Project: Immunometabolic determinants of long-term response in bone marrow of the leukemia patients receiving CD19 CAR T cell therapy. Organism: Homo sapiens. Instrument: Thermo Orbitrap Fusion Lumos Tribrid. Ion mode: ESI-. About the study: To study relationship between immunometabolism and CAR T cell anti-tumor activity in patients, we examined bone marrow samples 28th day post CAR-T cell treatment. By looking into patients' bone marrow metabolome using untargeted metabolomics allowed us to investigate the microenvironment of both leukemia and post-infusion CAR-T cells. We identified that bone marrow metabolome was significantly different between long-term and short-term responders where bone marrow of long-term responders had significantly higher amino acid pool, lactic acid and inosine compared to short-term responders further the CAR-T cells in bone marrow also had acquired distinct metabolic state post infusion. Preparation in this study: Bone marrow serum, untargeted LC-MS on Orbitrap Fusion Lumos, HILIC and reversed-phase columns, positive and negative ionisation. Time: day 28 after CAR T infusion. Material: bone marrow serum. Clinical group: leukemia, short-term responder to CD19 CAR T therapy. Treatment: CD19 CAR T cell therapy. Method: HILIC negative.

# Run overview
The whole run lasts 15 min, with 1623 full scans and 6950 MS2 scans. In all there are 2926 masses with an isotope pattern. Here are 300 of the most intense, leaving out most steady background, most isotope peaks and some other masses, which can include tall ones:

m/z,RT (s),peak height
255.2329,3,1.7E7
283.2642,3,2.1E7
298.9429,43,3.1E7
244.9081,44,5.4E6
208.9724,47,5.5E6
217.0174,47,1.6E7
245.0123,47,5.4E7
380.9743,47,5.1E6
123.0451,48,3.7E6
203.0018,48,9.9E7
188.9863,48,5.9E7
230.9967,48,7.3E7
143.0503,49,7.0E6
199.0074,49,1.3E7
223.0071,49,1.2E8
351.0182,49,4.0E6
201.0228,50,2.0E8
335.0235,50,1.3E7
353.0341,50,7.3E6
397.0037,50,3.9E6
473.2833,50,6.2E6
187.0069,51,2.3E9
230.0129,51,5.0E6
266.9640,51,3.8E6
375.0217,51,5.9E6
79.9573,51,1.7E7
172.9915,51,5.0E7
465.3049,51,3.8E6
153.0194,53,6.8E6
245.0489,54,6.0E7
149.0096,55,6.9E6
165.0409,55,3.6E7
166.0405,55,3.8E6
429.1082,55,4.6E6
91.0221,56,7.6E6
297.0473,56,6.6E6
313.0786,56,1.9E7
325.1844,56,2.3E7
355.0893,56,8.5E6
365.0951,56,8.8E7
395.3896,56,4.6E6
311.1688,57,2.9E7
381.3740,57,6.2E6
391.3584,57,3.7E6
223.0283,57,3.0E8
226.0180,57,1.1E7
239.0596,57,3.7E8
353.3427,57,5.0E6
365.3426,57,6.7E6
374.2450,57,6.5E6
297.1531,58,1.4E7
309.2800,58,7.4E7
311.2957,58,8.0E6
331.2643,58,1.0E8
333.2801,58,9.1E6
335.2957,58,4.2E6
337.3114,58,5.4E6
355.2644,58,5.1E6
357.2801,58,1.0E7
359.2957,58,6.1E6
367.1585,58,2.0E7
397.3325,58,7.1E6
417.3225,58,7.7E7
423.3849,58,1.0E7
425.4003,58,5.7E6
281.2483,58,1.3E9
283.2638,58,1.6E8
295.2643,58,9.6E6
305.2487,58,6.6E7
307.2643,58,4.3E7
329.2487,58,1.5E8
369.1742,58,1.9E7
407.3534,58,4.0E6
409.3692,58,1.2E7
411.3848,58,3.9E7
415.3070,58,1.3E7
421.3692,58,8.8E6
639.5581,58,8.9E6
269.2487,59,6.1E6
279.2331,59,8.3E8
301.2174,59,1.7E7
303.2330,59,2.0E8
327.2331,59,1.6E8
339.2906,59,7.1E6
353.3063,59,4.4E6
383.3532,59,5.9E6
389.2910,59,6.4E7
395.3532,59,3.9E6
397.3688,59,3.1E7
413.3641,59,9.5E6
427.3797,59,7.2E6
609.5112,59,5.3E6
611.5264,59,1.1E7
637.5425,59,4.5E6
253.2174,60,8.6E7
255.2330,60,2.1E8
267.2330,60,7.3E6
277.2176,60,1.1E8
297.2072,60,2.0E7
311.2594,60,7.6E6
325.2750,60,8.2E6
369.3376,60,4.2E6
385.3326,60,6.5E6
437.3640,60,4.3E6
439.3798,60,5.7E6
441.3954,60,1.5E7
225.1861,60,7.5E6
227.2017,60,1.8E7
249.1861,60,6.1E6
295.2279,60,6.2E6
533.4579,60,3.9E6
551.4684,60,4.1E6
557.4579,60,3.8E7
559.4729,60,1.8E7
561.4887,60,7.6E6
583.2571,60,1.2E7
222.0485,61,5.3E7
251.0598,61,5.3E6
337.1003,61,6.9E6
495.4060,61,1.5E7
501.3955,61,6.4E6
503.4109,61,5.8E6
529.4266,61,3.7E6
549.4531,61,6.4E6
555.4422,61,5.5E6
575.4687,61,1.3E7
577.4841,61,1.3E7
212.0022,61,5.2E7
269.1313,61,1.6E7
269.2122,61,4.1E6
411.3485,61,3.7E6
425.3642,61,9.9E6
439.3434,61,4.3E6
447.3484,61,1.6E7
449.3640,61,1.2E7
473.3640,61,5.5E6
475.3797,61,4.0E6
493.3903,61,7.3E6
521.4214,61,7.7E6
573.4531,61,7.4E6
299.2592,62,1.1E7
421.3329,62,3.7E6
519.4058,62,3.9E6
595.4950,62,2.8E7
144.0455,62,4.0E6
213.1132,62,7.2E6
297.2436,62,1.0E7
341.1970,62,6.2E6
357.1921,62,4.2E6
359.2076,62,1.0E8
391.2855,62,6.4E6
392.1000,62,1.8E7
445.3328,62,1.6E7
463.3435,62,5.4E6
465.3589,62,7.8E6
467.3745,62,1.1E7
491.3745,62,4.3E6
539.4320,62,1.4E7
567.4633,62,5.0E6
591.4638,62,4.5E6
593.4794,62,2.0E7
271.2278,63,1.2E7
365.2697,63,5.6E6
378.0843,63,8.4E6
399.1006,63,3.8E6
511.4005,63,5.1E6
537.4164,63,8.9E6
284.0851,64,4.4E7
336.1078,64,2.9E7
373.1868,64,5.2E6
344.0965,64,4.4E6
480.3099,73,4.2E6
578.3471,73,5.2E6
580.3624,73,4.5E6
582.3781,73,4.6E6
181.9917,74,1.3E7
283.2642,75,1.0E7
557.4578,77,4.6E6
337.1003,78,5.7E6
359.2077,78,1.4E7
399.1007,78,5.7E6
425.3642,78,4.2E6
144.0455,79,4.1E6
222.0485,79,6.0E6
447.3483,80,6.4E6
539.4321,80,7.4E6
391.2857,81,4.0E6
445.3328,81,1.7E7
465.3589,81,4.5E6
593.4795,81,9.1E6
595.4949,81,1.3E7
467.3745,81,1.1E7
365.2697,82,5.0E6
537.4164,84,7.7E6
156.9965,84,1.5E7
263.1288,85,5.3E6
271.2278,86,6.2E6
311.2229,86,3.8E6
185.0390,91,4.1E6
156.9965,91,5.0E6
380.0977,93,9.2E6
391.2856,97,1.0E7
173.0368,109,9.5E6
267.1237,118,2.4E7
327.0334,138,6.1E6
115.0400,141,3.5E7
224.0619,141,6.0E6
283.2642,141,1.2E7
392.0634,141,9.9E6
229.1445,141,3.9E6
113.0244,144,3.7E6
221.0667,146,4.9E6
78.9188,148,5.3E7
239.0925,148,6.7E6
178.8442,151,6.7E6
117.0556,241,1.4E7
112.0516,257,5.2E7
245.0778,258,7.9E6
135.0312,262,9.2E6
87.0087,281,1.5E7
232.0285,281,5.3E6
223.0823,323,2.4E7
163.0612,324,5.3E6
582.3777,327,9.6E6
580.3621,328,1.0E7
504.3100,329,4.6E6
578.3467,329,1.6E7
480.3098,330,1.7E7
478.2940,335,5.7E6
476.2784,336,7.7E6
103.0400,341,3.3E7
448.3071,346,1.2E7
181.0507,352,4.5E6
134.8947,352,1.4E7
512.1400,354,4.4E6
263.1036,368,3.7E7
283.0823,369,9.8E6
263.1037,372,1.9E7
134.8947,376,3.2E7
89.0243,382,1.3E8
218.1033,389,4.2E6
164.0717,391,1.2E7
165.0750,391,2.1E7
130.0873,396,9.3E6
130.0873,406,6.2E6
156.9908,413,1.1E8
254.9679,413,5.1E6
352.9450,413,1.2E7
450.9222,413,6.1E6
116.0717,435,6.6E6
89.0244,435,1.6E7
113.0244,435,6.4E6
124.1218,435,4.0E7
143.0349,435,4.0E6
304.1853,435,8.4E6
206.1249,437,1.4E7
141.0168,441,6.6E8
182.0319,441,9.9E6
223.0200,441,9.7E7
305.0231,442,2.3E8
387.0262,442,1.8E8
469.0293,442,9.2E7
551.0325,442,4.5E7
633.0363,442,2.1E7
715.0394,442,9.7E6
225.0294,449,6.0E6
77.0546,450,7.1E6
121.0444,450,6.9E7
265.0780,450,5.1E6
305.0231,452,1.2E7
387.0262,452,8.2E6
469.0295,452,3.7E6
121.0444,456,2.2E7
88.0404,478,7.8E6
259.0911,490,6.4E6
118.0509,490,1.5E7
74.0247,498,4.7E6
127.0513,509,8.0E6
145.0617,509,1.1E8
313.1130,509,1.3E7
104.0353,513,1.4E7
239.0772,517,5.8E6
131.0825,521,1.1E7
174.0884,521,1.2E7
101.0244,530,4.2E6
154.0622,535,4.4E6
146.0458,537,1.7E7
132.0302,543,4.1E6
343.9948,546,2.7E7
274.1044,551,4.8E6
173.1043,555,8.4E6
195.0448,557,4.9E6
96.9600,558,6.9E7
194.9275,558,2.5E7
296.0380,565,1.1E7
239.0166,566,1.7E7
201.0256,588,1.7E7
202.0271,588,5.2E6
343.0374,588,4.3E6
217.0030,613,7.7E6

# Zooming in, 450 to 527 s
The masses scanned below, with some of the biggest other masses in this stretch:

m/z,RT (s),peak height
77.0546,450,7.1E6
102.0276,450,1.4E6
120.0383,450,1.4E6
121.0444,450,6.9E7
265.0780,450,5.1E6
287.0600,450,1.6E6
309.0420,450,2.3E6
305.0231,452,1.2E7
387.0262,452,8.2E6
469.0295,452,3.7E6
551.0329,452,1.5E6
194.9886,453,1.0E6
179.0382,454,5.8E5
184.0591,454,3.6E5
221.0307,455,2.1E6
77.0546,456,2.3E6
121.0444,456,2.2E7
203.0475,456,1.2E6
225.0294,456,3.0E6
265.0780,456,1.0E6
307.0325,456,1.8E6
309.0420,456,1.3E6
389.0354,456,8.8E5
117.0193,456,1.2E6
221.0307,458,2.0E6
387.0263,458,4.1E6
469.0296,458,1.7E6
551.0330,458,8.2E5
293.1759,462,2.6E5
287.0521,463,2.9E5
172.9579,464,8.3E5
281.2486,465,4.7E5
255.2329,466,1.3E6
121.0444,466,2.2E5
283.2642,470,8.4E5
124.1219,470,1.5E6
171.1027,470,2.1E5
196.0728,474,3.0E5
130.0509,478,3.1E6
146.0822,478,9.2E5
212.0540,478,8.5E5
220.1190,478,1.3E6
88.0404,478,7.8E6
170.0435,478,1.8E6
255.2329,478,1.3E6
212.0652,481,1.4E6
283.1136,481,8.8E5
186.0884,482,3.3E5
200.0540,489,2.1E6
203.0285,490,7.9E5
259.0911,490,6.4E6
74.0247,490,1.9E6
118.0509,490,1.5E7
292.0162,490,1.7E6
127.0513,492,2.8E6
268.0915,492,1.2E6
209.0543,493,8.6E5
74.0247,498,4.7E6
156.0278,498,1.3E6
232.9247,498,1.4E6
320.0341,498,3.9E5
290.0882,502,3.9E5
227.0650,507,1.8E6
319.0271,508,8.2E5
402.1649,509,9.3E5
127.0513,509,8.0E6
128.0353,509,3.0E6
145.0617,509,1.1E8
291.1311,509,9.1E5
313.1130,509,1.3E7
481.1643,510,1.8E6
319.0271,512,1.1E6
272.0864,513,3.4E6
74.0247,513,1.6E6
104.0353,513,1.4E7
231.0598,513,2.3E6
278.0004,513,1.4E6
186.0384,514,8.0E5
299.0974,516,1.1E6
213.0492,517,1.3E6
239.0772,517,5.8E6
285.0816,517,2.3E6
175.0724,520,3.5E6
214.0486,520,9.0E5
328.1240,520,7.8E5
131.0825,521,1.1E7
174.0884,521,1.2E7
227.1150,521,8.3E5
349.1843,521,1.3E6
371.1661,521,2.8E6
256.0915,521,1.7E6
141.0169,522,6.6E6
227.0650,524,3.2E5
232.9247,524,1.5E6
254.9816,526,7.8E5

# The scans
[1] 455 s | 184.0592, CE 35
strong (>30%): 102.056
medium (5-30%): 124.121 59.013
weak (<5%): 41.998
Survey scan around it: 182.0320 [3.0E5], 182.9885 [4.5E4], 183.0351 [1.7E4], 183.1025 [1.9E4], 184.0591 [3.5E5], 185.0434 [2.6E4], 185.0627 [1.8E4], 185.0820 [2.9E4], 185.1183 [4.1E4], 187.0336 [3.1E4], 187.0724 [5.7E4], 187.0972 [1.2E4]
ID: C6H11NNaO4-; most likely C5H11NO2 as [M-H+HCOONa]-. No structure assigned. Class: Carboxylic acids and derivatives. This ion alone may not settle the call.
Peak assignments: m/z 102.056 C4H8NO2- | m/z 59.013 C2H3O2-

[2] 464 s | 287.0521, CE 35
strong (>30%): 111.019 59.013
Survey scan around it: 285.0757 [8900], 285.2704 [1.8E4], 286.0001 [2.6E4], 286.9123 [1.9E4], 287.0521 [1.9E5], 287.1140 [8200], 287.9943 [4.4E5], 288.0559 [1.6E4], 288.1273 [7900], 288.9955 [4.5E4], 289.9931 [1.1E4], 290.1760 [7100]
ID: Best ion formula, uncertain: C10H11N2O8-.
Peak assignments: m/z 111.019 C4H3N2O2- | m/z 59.013 C2H3O2-

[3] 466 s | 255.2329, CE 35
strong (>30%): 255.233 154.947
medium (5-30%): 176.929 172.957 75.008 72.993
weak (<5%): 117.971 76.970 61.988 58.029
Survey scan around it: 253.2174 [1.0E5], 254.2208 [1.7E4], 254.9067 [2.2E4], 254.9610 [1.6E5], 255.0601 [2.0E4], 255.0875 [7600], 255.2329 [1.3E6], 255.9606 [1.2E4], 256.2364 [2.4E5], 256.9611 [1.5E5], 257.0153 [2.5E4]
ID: C16H31O2-; most likely C16H32O2 as [M-H]-. No structure assigned.

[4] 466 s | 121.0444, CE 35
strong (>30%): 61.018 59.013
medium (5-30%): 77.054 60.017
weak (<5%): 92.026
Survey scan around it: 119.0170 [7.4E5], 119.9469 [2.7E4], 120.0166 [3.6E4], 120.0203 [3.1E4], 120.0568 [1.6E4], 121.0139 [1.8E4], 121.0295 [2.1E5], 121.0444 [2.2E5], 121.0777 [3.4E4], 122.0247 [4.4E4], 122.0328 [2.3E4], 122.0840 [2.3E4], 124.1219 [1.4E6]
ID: No confident match or formula. The spectrum may be mixed.

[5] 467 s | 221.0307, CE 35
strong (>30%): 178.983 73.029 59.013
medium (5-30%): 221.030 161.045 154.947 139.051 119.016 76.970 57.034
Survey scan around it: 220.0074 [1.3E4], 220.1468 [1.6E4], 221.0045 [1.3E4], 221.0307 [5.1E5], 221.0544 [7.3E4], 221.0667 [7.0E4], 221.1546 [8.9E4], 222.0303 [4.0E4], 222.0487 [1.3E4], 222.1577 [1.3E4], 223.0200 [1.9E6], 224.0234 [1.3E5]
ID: Best ion formula, uncertain: C7H9O8-. This ion alone may not settle the call.
Peak assignments: m/z 221.030 C7H9O8- precursor | m/z 178.983 C4H3O8- | m/z 73.029 C3H5O2- | m/z 59.013 C2H3O2- | m/z 57.034 C3H5O-

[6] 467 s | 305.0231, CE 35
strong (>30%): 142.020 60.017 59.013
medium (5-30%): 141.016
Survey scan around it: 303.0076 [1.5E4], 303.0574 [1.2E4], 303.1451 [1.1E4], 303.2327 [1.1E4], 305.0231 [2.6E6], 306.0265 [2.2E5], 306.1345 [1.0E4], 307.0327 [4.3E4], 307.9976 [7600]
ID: Reads as salt cluster ion (C8H12O8Na3-).

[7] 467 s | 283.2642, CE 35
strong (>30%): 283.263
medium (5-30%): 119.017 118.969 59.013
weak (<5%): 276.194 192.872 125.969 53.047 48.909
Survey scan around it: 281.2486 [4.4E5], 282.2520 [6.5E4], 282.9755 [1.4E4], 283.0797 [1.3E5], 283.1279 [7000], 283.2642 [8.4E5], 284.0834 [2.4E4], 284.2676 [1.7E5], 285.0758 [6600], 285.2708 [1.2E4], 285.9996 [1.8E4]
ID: C18H35O2-; most likely C18H36O2 as [M-H]-. No structure assigned.

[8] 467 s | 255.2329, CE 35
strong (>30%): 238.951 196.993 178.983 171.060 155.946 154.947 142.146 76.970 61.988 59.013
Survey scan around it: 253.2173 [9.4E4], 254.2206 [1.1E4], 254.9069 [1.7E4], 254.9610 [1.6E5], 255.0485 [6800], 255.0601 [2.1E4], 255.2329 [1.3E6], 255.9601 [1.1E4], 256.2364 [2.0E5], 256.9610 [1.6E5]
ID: Composition C16H31O2-; not identified further. This scan alone may not settle the call. Much of the strong signal is not assigned to this ion.

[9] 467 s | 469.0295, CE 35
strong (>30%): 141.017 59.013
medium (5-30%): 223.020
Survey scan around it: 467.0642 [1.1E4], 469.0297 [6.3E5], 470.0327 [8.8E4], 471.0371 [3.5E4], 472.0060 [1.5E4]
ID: Reads as salt cluster ion (C12H18O12Na5-).

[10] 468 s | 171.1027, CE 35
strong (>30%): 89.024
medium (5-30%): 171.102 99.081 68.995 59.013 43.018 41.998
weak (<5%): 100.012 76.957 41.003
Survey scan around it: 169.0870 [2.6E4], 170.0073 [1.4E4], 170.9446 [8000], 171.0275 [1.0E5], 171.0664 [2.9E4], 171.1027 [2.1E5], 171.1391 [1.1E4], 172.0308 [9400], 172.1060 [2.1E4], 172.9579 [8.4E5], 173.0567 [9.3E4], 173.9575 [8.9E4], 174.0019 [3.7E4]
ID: [M-H]- of C9H16O3; best candidate, uncertain: 3-Hexenyl lactate, CCC=CCCOC(=O)C(C)O.
Peak assignments: m/z 171.102 C9H15O3- precursor | m/z 99.081 C6H11O- | m/z 89.024 C3H5O3- | m/z 59.013 C2H3O2- | m/z 43.018 C2H3O- | m/z 41.003 C2HO-
Structure candidates for C9H16O3 [M-H]-, most likely first: 0.69 3-Hexenyl lactate, CCC=CCCOC(=O)C(C)O | 0.31 other

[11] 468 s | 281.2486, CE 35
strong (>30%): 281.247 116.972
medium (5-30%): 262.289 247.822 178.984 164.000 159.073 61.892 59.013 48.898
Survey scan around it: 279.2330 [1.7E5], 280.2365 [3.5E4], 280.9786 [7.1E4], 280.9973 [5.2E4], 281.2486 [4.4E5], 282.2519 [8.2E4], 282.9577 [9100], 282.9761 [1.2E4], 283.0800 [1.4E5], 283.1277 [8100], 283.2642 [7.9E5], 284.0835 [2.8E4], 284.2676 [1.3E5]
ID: Best ion formula, uncertain: C18H33O2-. This scan alone may not settle the call.

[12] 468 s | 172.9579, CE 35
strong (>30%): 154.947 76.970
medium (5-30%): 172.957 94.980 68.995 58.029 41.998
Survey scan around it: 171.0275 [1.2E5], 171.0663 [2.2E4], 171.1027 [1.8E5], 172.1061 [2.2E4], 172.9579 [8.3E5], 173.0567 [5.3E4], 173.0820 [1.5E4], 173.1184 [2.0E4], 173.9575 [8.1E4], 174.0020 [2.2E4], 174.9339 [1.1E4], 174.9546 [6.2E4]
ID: Likely inorganic or metal-containing ion.

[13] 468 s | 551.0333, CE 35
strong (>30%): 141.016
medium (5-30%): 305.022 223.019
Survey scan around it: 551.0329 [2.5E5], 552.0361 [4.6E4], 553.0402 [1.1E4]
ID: Reads as salt cluster ion (C14H21O14Na6-).

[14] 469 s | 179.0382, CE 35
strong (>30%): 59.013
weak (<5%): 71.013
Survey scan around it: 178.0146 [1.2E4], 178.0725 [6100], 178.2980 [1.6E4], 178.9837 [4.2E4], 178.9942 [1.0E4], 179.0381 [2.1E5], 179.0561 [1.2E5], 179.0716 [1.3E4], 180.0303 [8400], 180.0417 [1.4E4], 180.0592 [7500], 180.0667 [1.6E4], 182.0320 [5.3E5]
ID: C6H11O4S-; most likely C6H12O4S as [M-H]-. No structure assigned. The spectrum may be mixed.
Peak assignments: m/z 71.013 C3H3O2- | m/z 59.013 C2H3O2-

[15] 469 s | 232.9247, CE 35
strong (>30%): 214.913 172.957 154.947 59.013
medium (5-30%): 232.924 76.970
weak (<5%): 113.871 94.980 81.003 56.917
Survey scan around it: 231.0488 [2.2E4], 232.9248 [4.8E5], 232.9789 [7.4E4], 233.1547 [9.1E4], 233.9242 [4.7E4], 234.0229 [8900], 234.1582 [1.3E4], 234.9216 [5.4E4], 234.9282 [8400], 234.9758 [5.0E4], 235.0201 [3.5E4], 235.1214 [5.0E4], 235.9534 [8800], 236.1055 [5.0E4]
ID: Likely inorganic or metal-containing ion.

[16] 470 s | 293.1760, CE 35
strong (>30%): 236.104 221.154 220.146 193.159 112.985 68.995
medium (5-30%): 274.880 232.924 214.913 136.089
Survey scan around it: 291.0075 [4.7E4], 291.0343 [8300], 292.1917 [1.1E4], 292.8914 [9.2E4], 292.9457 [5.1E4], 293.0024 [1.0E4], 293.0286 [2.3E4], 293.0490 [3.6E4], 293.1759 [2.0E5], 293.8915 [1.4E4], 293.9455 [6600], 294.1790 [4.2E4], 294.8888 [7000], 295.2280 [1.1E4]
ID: C17H25O4-; most likely C17H26O4 as [M-H]-. No structure assigned. Much of the strong signal is not assigned to this ion. The spectrum may be mixed.

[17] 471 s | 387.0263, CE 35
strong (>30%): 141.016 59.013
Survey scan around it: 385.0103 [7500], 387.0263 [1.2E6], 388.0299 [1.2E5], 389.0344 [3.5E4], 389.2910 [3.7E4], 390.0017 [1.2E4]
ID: Reads as salt cluster ion (C10H15O10Na4-).

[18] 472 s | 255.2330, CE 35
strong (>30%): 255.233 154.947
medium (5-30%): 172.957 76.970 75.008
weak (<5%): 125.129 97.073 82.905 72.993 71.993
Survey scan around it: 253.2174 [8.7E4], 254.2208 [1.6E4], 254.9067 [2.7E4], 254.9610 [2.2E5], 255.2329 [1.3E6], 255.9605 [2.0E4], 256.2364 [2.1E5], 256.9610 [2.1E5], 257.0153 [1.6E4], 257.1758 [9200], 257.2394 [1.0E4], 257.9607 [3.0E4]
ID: C16H31O2-; most likely C16H32O2 as [M-H]-. No structure assigned.

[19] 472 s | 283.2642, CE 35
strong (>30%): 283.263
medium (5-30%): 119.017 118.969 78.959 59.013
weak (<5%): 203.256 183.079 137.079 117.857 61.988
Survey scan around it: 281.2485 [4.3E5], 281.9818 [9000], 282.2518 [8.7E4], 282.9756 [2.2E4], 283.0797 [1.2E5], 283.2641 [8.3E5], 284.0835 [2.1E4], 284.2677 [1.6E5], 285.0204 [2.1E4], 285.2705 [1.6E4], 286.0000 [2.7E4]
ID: Composition C18H35O2-; not identified further.

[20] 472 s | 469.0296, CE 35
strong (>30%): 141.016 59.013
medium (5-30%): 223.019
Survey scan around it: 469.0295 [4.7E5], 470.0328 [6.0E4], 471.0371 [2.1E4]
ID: Reads as salt cluster ion (C12H18O12Na5-).

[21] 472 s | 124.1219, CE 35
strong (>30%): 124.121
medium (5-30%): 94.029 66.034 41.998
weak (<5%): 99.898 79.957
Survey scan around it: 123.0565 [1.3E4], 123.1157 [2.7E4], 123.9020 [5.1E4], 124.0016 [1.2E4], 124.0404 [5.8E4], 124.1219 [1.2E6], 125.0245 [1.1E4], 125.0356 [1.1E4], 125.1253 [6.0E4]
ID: Unassigned.

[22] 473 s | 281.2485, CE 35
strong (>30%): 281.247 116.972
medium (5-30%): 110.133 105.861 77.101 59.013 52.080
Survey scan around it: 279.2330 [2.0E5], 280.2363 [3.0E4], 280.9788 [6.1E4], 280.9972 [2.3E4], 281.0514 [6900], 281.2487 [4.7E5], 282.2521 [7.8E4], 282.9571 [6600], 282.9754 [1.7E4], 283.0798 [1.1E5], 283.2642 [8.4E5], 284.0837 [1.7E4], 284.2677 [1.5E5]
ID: Best ion formula, uncertain: C18H33O2-. This scan alone may not settle the call.

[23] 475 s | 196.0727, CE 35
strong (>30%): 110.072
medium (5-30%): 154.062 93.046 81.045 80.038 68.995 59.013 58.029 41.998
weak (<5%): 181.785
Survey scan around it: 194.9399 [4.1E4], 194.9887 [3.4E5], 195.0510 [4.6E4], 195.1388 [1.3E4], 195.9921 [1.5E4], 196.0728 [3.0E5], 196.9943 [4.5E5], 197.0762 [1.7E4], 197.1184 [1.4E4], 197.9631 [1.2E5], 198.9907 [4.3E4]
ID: Neutral formula C8H11N3O3 ([M-H]-); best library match N-Acetylhistidine, SMILES CC(=O)NC(Cc1c[nH]cn1)C(=O)O.
Peak assignments: m/z 154.062 C6H8N3O2- | m/z 110.072 C5H8N3- | m/z 93.046 C5H5N2- | m/z 81.045 C4H5N2- | m/z 59.013 C2H3O2- acetate or sugar cross-ring ion | m/z 58.029 C2H4NO- | m/z 41.998 CNO- cyanate

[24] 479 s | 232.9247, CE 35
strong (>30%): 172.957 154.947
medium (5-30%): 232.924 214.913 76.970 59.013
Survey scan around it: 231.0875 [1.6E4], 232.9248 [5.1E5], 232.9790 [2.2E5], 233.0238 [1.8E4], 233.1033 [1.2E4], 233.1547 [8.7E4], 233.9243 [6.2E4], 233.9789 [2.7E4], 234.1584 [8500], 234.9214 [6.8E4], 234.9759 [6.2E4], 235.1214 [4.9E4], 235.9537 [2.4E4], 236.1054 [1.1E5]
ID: Likely inorganic or metal-containing ion.

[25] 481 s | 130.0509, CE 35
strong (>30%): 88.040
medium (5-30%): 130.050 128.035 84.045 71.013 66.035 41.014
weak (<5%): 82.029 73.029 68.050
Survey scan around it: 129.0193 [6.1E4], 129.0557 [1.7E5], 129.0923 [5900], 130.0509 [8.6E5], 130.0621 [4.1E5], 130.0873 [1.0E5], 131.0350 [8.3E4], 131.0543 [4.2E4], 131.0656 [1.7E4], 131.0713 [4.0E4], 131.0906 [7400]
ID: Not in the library, but it fragments like Oxaceprol (CC(=O)N1CC(O)CC1C(=O)O) offset by -42.0106 = -C2H2O. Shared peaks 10, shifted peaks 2. Likely C5H9NO3, observed as [M-H]-. Suggests an acetyl group removed. The link is tentative.
Peak assignments: m/z 130.050 C5H8NO3- precursor | m/z 88.040 C3H6NO2- | m/z 84.045 C4H6NO- | m/z 82.029 C4H4NO- | m/z 73.029 C3H5O2- | m/z 71.013 C3H3O2- | m/z 68.050 C4H6N- | m/z 66.035 C4H4N-

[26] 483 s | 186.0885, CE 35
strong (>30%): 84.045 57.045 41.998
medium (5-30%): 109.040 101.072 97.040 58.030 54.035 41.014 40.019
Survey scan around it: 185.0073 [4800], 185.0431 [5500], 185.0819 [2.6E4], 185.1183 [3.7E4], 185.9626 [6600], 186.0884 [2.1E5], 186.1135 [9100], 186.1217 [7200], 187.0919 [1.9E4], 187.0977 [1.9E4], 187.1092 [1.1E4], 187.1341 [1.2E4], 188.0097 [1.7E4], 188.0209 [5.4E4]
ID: C7H12N3O3-; most likely C7H13N3O3 as [M-H]-. No structure assigned.
Peak assignments: m/z 109.040 C5H5N2O- | m/z 101.072 C4H9N2O- | m/z 97.040 C4H5N2O- | m/z 84.045 C4H6NO- | m/z 58.030 C2H4NO- | m/z 57.045 C2H5N2- | m/z 54.035 C3H4N- | m/z 41.998 CNO- | m/z 40.019 C2H2N-
Structure candidates for C7H13N3O3 [M-H]-, most likely first: 0.08 5-amino-2-(1-aminoethylideneamino)-5-oxopentanoic acid, CC(N)=NC(CCC(N)=O)C(=O)O | 0.06 CC(=N)NC(=O)CCC(N)C(=O)O (in silico) | 0.03 CC(N)=NCC(=O)NC(C)C(=O)O (in silico) | 0.83 other

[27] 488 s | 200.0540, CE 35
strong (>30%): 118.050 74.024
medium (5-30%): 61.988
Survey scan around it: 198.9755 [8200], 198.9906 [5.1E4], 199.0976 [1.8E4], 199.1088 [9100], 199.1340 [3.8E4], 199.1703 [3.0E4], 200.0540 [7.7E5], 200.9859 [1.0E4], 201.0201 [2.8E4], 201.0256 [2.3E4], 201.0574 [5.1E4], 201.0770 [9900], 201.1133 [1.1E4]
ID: Composition C6H11NNaO5-; not identified further. This ion alone may not settle the call.
Peak assignments: m/z 118.050 C4H8NO3- | m/z 74.024 C2H4NO2-

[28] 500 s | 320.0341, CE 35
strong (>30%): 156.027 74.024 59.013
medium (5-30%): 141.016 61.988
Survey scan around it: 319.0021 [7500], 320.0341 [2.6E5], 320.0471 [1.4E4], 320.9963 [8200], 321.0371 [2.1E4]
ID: By mass alone: 74.024 C2H4NO2-, 59.013 C2H3O2-.

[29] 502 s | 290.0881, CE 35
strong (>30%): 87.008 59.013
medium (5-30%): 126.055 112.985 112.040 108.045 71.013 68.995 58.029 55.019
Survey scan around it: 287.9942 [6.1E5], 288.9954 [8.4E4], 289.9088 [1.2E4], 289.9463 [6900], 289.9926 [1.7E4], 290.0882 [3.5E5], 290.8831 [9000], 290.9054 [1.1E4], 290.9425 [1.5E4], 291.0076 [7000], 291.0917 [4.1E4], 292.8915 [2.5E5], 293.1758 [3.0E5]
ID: C11H16NO8-; most likely C11H17NO8 as [M-H]-. No structure assigned.
Peak assignments: m/z 126.055 C6H8NO2- | m/z 112.040 C5H6NO2- | m/z 108.045 C6H6NO- | m/z 87.008 C3H3O3- | m/z 71.013 C3H3O2- | m/z 59.013 C2H3O2- | m/z 58.029 C2H4NO- | m/z 55.019 C3H3O-
Structure candidates for C11H17NO8 [M-H]-, most likely first: 0.21 5-N-Acetyl-2-deoxy-2,3-didehydro-neuraminic acid, CC(=O)NC1C(O)C=C(C(=O)O)OC1C(O)C(O)CO | 0.04 C=C(OC1C(O)C(CO)OC(O)C1NC(C)=O)C(=O)O | 0.04 CC(=O)NC1C2CC(O)(OC1C(O)C(O)CO)C(=O)O2 | 0.71 other

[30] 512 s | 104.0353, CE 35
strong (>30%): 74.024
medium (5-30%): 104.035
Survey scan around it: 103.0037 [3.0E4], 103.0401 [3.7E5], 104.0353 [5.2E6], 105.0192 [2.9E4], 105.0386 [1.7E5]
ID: C3H7NO3, seen as [M-H]-; assigned to SERINE, NC(CO)C(=O)O.
Peak assignments: m/z 104.035 C3H6NO3- precursor | m/z 74.024 C2H4NO2- glycinate
Structure candidates for C3H7NO3 [M-H]-, most likely first: 0.91 SERINE, NC(CO)C(=O)O | 0.09 other

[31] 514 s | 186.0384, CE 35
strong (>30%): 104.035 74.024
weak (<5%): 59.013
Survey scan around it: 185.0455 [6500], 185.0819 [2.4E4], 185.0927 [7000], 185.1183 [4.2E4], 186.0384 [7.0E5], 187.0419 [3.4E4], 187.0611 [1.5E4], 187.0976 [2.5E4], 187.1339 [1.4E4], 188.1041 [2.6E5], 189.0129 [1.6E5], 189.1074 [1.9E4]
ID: Appears at about the same time as scan 30, and together they fit one molecule, C3H7NO3, as [M-H]- there and [M-H+CH3COONa]- here. So this ion is probably C5H9NNaO5-.
Peak assignments: m/z 104.035 C3H6NO3- | m/z 74.024 C2H4NO2-

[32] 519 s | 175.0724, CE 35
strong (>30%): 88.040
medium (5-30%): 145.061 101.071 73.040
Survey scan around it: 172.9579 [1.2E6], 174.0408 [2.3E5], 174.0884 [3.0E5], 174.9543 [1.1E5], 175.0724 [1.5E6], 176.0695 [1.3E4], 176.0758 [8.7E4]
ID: C6H11N2O4-; most likely C6H12N2O4 as [M-H]-. No structure assigned.
Peak assignments: m/z 145.061 C5H9N2O3- | m/z 101.071 C4H9N2O- | m/z 88.040 C3H6NO2- | m/z 73.040 C2H5N2O-
Structure candidates for C6H12N2O4 [M-H]-, most likely first: 0.47 H-ser-ala-oh, CC(NC(=O)C(N)CO)C(=O)O | 0.53 other

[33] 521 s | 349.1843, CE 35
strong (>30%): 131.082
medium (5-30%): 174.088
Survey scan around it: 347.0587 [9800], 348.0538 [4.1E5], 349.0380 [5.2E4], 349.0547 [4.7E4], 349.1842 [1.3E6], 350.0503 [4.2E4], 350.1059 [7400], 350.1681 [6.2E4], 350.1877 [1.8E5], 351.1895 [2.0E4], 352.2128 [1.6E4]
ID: Composition C12H25N6O6-; not identified further.
Peak assignments: m/z 174.088 C6H12N3O3- | m/z 131.082 C5H11N2O2-

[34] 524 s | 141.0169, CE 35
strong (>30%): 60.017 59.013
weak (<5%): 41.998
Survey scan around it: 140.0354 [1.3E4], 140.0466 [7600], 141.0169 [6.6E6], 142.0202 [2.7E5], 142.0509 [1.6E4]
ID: Best ion formula, uncertain: C4H6NaO4-. This ion alone may not settle the call.
Peak assignments: m/z 59.013 C2H3O2-

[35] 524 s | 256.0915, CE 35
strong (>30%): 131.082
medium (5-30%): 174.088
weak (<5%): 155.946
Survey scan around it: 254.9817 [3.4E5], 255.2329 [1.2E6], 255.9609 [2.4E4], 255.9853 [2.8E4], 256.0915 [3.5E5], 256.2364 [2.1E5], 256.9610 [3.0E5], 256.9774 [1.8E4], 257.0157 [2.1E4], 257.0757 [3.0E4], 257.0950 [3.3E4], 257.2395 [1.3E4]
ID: By mass alone: 174.088 C6H12N3O3-, 131.082 C5H11N2O2-.

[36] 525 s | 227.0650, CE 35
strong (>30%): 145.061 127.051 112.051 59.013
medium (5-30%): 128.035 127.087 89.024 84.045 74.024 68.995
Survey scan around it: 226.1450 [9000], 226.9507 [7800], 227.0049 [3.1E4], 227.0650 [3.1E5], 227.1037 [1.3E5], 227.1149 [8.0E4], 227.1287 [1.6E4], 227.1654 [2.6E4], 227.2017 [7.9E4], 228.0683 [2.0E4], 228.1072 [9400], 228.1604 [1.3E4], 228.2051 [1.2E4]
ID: By mass alone: 145.061 C5H9N2O3-, 128.035 C5H6NO3-, 127.087 C6H11N2O-, 127.051 C5H7N2O2-, 89.024 C3H5O3-, 84.045 C4H6NO-, 74.024 C2H4NO2-, 59.013 C2H3O2-. The spectrum may be mixed.

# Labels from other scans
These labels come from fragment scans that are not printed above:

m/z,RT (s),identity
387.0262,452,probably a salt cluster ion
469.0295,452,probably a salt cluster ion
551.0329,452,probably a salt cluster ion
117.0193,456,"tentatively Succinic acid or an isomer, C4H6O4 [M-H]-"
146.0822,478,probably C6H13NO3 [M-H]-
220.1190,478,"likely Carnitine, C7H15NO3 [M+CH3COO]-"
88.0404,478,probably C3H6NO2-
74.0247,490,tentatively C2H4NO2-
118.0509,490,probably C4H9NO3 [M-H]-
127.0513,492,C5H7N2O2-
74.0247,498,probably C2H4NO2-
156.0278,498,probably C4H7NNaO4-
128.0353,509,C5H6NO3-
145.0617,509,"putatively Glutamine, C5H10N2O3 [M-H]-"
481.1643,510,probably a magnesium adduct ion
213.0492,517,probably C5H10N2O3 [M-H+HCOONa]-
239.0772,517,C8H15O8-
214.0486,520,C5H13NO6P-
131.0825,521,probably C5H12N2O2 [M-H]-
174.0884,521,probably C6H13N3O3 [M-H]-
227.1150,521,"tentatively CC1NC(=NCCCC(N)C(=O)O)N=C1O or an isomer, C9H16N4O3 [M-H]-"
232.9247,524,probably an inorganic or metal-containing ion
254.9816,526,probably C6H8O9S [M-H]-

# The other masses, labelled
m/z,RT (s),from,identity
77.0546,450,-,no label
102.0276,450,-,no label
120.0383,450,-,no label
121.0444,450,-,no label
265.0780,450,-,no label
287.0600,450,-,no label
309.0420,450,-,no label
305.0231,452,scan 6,probably a salt cluster ion
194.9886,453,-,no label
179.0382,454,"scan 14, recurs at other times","probably C6H12O4S [M-H]- (the spectrum may be mixed) (perhaps background, or a peak's tail)"
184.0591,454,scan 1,probably C5H11NO2 [M-H+HCOONa]-
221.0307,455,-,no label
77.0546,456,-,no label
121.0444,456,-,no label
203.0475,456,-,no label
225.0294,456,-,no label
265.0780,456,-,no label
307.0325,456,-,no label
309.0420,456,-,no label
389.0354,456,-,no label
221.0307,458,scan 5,tentatively C7H9O8-
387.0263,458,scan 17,probably a salt cluster ion
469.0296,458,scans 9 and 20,probably a salt cluster ion
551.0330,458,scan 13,probably a salt cluster ion
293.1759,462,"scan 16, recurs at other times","probably C17H26O4 [M-H]- (the spectrum may be mixed) (perhaps background, or a peak's tail)"
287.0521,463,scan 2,tentatively C10H11N2O8-
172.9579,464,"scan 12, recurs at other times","probably an inorganic or metal-containing ion (perhaps background, or a peak's tail)"
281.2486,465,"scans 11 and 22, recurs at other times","tentatively C18H33O2- (perhaps background, or a peak's tail)"
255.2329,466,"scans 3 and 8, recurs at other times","probably C16H32O2 [M-H]- (perhaps background, or a peak's tail)"
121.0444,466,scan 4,no label
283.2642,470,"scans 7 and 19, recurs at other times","probably C18H36O2 [M-H]- (perhaps background, or a peak's tail)"
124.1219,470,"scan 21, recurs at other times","no label (perhaps background, or a peak's tail)"
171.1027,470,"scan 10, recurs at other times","tentatively 3-Hexenyl lactate, C9H16O3 [M-H]- (perhaps background, or a peak's tail)"
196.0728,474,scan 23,"putatively N-Acetylhistidine, C8H11N3O3 [M-H]-"
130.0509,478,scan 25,probably C5H9NO3 [M-H]-
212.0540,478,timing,probably [M-H+CH3COONa]- of the molecule that gives 130.0509 (C5H9NO3)
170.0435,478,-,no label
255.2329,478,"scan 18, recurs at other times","probably C16H32O2 [M-H]- (perhaps background, or a peak's tail)"
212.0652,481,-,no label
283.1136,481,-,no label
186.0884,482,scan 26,probably C7H13N3O3 [M-H]-
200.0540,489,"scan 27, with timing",probably [M-H+CH3COONa]- of the molecule that gives 118.0509 (C4H9NO3)
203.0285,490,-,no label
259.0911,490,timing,probably [2M+Na-2H]- of the molecule that gives 118.0509 (C4H9NO3)
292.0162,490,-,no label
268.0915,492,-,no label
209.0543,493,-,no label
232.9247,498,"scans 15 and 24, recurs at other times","probably an inorganic or metal-containing ion (perhaps background, or a peak's tail)"
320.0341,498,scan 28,no label
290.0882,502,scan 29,probably C11H17NO8 [M-H]-
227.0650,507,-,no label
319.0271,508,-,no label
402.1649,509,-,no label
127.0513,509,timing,probably [M-H-H2O]- of the molecule that gives 145.0617 (putatively Glutamine)
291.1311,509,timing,probably [2M-H]- of the molecule that gives 145.0617 (putatively Glutamine)
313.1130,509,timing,probably [2M+Na-2H]- of the molecule that gives 145.0617 (putatively Glutamine)
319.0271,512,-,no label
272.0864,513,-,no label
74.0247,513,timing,probably an in-source fragment of the molecule that gives 104.0353 (SERINE)
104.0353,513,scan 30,"SERINE, C3H7NO3 [M-H]-"
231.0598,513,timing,probably [2M+Na-2H]- of the molecule that gives 104.0353 (SERINE)
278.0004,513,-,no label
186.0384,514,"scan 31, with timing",probably [M-H+CH3COONa]- of the molecule that gives 104.0353 (SERINE)
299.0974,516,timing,probably [M+CH3COO]- of the molecule that gives 239.0772 (C8H16O8)
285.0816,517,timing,probably [M+HCOO]- of the molecule that gives 239.0772 (C8H16O8)
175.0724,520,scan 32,probably C6H12N2O4 [M-H]-
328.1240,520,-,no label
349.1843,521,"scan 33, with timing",probably [2M-H]- of the molecule that gives 174.0884 (C6H13N3O3)
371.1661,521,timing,probably [2M+Na-2H]- of the molecule that gives 174.0884 (C6H13N3O3)
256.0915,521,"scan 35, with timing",probably [M-H+CH3COONa]- of the molecule that gives 174.0884 (C6H13N3O3)
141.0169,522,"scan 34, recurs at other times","tentatively C4H6NaO4- (perhaps background, or a peak's tail)"
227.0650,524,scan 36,no label

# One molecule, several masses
- At 478 s, 2 masses probably come from one molecule, C5H9NO3: 130.0509 [M-H]- and 212.0540 [M-H+CH3COONa]-.
- At 490 s, 3 masses probably come from one molecule, C4H9NO3: 118.0509 [M-H]-, 200.0540 [M-H+CH3COONa]- and 259.0911 [2M+Na-2H]-.
- At 509 s, 4 masses probably come from one molecule, putatively Glutamine (C5H10N2O3): 145.0617 [M-H]-, 127.0513 [M-H-H2O]-, 291.1311 [2M-H]- and 313.1130 [2M+Na-2H]-.
- At 513 s, 4 masses probably come from one molecule, SERINE (C3H7NO3): 104.0353 [M-H]-, 186.0384 [M-H+CH3COONa]-, 231.0598 [2M+Na-2H]- and 74.0247 fragment.
- At 517 s, 3 masses probably come from one molecule, C8H16O8: 239.0772 [M-H]-, 285.0816 [M+HCOO]- and 299.0974 [M+CH3COO]-.
- At 521 s, 4 masses probably come from one molecule, C6H13N3O3: 174.0884 [M-H]-, 256.0915 [M-H+CH3COONa]-, 349.1843 [2M-H]- and 371.1661 [2M+Na-2H]-.